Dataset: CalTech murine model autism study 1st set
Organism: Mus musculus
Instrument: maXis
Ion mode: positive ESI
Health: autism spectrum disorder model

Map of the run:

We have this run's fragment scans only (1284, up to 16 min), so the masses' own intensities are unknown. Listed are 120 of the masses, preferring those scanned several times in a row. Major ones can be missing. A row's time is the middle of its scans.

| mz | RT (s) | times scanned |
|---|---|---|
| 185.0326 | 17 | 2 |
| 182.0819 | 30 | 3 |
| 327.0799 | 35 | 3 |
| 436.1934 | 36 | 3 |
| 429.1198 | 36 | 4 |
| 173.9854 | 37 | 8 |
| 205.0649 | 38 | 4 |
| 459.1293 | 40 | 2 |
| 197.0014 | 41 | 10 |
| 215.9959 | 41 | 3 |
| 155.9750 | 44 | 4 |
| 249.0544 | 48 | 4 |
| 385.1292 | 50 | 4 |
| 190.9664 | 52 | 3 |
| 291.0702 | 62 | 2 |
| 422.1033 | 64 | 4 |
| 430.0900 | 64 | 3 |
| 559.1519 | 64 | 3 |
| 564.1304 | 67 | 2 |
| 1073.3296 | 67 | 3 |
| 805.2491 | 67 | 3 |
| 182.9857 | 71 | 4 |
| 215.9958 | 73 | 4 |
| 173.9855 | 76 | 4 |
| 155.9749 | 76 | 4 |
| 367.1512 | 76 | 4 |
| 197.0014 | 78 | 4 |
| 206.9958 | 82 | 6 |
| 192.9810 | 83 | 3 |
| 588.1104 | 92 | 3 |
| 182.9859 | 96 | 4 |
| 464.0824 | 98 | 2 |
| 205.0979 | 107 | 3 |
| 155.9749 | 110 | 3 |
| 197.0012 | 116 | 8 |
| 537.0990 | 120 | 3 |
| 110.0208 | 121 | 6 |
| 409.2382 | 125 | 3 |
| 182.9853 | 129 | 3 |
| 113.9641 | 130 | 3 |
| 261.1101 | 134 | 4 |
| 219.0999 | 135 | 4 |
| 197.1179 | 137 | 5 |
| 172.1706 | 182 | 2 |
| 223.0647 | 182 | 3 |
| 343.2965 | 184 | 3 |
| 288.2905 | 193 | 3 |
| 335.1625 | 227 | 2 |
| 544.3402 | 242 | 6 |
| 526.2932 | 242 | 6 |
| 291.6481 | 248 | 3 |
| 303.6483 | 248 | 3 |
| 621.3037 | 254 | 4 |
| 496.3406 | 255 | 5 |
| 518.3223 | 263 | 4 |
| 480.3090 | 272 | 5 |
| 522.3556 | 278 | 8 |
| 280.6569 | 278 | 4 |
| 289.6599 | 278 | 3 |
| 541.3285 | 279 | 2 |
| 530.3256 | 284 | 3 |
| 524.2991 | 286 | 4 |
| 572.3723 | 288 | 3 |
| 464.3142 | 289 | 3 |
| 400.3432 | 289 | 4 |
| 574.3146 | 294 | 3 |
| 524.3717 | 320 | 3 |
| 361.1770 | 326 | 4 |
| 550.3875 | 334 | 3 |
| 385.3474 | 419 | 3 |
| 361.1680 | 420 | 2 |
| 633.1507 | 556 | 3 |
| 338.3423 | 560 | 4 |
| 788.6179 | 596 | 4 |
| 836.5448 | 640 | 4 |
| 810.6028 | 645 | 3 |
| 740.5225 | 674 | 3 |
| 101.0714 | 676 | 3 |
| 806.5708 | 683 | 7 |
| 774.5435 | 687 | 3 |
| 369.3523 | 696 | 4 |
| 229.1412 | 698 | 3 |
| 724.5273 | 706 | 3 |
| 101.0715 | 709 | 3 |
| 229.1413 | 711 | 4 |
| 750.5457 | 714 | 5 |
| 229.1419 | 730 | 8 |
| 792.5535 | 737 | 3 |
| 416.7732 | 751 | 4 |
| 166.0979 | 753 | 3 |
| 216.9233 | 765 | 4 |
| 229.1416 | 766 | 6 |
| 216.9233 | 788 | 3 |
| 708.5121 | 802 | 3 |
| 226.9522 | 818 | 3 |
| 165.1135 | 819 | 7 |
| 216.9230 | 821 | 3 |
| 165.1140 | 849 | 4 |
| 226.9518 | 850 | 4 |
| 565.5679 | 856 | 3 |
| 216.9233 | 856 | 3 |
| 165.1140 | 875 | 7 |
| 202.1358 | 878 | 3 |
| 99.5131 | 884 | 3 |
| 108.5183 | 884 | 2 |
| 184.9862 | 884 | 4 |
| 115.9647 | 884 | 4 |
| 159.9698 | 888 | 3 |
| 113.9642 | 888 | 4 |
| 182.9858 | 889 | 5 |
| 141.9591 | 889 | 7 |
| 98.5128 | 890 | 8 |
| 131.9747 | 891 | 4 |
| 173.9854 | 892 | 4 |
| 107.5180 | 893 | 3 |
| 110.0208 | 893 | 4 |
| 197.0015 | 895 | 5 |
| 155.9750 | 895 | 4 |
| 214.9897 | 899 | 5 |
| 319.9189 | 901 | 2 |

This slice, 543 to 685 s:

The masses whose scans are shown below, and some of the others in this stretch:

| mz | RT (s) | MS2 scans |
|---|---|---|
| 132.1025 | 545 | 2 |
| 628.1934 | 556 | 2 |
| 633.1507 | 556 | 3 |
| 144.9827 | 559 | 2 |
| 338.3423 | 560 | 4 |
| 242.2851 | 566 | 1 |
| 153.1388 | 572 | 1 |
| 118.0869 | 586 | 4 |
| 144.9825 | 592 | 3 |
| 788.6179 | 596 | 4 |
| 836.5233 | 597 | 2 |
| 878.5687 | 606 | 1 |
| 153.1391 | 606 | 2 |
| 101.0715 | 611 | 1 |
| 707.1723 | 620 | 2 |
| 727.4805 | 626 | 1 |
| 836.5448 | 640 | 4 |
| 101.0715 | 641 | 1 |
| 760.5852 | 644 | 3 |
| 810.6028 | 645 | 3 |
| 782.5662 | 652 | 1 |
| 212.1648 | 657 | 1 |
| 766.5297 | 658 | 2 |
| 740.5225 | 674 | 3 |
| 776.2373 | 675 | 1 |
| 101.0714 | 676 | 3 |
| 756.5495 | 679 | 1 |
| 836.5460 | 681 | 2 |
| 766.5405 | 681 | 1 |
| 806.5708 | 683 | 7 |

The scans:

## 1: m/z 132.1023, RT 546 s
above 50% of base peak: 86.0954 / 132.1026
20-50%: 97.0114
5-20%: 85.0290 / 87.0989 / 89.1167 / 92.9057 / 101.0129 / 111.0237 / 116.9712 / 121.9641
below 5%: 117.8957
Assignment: Composition C6H14NO2+; not identified further. A better scan would help confirm this.

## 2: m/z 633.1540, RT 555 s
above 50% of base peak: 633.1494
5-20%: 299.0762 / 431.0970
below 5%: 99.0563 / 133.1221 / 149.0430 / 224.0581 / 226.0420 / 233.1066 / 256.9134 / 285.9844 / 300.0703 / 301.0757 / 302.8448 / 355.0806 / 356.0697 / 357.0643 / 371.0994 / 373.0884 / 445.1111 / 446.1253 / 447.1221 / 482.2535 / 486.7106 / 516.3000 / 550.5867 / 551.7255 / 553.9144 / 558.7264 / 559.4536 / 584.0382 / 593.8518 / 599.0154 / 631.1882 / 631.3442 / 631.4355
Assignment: Fragments with one fitting formula: 133.1221 C7H17O2+, 99.0563 C4H7N2O+.

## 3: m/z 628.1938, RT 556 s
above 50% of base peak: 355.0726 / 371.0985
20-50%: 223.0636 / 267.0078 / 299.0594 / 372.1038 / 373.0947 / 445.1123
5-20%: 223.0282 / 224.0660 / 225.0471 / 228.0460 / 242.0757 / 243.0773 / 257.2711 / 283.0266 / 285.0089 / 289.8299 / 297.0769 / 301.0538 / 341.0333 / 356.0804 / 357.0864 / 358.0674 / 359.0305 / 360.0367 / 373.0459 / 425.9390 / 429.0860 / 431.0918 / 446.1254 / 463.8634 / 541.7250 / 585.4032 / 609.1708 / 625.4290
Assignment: Best ion formula, uncertain: C27H34NO16+. A better scan would help confirm this.
Peaks:
243.0773 C18H11O+
283.0266 C8H11O11+
285.0089 C7H9O12+
299.0594 C9H15O11+
301.0538 C12H13O9+
341.0333 C10H13O13+
356.0804 C11H18NO12+
373.0947 C12H21O13+
429.0860 C14H21O15+ loss of C13H13NO
431.0918 C21H19O10+ loss of C6H15NO6
445.1123 C22H21O10+ loss of C5H13NO6

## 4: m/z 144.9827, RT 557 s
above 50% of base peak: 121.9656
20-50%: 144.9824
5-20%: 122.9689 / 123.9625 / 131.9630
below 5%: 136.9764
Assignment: Best ion formula, uncertain: C5H2N2NaS+. A better scan would help confirm this. Much of the strong signal is not assigned to this ion.

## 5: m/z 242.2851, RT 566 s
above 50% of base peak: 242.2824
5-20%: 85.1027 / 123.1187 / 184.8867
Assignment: Composition C16H36N+; not identified further.

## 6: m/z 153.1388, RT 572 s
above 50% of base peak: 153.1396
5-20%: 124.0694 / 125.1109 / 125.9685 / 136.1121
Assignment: Best ion formula, uncertain: C9H17N2+.

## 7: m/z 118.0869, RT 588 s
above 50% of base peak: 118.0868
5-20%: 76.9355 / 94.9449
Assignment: Best ion formula, uncertain: C5H12NO2+.

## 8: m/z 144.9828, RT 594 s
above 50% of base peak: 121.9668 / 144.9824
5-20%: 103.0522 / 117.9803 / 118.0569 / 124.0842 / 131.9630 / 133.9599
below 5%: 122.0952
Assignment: Reads as inorganic or metal-containing ion.

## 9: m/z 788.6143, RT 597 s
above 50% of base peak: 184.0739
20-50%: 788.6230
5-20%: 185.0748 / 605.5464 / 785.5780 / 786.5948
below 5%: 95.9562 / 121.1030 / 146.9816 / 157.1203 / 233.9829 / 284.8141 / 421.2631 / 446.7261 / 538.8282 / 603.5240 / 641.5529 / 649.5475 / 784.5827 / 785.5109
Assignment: Likely formula C44H86NO8P ([M+H]+, ion C44H87NO8P+).
Peaks:
605.5464 C39H73O4+ loss of C5H14NO4P

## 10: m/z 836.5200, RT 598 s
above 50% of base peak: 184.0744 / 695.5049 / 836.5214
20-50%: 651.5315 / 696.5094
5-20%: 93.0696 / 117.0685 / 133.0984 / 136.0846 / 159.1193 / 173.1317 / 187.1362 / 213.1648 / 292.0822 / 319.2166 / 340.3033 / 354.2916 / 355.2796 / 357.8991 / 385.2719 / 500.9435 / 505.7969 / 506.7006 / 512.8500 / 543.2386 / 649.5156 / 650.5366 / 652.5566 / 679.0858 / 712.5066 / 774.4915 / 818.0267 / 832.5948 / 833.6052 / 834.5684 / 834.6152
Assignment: Best ion formula, uncertain: C49H75NO8P+. A better scan would help confirm this.
Peaks:
93.0696 C7H9+
117.0685 C9H9+
173.1317 C13H17+
213.1648 C16H21+
355.2796 C21H39O4+
649.5156 C43H69O4+ loss of C6H6NO4P
651.5315 C43H71O4+ loss of C6H4NO4P
695.5049 C47H67O4+ loss of C2H8NO4P
836.5214 precursor

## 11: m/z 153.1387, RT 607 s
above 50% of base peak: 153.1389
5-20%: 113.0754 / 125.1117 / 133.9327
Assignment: Best ion formula, uncertain: C9H17N2+.

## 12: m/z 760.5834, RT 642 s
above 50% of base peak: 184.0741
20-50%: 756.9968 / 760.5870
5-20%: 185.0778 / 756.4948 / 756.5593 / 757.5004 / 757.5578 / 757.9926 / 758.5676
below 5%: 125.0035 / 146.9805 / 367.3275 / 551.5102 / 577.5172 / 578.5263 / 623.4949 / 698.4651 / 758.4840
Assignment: Composition C42H83NO8P+; not identified further. A better scan would help confirm this.

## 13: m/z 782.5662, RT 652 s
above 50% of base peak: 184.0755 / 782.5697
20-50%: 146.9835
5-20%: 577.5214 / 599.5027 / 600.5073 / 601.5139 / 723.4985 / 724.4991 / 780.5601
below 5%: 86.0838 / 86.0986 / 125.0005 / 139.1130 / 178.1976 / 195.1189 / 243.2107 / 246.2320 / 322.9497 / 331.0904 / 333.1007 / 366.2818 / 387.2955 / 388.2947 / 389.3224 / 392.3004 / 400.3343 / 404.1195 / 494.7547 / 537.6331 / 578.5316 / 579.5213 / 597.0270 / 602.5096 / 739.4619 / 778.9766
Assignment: Best ion formula, uncertain: C42H82NNaO8P+.
Peaks:
146.9835 C4H4O4P+
184.0755 C12H10NO+
243.2107 C18H27+
387.2955 C20H45NaO3P+
577.5214 C37H69O4+
578.5316 C40H68NO+
782.5697 precursor

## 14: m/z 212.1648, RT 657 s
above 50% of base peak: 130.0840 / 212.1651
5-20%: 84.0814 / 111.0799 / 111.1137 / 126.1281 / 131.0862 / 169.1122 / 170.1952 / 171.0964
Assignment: Likely formula C12H21NO2 ([M+H]+, ion C12H22NO2+).

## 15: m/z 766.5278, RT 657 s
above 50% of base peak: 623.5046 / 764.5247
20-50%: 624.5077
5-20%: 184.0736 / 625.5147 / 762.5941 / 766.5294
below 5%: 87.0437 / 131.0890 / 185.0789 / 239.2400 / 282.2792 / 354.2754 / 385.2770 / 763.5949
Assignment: Best ion formula, uncertain: C43H75NO8P+. The selected precursor is its M+2 isotope peak.

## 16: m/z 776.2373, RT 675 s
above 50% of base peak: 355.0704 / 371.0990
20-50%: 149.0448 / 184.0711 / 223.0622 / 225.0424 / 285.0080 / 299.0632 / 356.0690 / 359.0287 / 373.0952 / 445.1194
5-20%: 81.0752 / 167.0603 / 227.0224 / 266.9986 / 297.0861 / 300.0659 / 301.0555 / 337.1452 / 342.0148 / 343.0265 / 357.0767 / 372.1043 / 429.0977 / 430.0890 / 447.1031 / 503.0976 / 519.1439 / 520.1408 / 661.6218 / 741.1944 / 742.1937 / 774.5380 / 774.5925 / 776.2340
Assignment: Reads as siloxane background ion. A better scan would help confirm this.

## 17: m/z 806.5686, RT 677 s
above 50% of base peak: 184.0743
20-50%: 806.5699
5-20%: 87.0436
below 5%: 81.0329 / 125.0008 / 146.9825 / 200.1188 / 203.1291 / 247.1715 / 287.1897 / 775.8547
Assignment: Probably PC 38:6, C46H80NO8P, as [M+H]+.
Peaks:
87.0436 C4H7O2+
806.5699 precursor

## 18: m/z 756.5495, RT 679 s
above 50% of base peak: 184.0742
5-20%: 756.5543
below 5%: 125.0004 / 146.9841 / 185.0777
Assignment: A weak lead: PC 34:3, C42H78NO8P, [M+H]+. A better scan would help confirm this.

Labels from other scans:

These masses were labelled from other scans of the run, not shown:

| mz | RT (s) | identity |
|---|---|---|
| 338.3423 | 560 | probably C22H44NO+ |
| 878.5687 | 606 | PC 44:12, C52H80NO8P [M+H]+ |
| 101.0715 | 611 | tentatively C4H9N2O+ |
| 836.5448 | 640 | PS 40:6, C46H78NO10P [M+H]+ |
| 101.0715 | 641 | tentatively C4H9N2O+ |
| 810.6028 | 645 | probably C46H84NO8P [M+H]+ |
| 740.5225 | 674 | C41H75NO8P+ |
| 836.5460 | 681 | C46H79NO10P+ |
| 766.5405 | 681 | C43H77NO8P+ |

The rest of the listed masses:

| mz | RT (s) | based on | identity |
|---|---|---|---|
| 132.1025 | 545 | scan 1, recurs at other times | probably C6H14NO2+ (perhaps background, or a peak's tail) |
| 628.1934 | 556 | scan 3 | tentatively C27H34NO16+ |
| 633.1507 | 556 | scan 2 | unknown |
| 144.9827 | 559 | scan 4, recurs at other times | tentatively C5H2N2NaS+ (the spectrum may be mixed) (perhaps background, or a peak's tail) |
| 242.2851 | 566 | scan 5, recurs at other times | probably C16H36N+ (perhaps background, or a peak's tail) |
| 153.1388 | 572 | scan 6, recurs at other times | tentatively C9H17N2+ (perhaps background, or a peak's tail) |
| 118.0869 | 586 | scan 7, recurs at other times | tentatively C5H12NO2+ (perhaps background, or a peak's tail) |
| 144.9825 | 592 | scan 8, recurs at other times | probably an inorganic or metal-containing ion (perhaps background, or a peak's tail) |
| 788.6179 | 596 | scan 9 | probably C44H86NO8P [M+H]+ |
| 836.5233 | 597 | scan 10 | tentatively C49H75NO8P+ |
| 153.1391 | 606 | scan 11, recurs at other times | tentatively C9H17N2+ (perhaps background, or a peak's tail) |
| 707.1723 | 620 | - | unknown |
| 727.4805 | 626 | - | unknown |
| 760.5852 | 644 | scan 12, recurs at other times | probably C42H83NO8P+ (perhaps background, or a peak's tail) |
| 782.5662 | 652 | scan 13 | tentatively C42H82NNaO8P+ |
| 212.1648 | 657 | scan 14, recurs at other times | probably C12H21NO2 [M+H]+ (perhaps background, or a peak's tail) |
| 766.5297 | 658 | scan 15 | perhaps an isotope peak of C43H75NO8P+ |
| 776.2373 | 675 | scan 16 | probably a siloxane background ion |
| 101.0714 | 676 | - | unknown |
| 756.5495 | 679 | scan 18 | tentatively PC 34:3, C42H78NO8P [M+H]+ |
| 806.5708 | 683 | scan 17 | likely PC 38:6, C46H80NO8P [M+H]+ |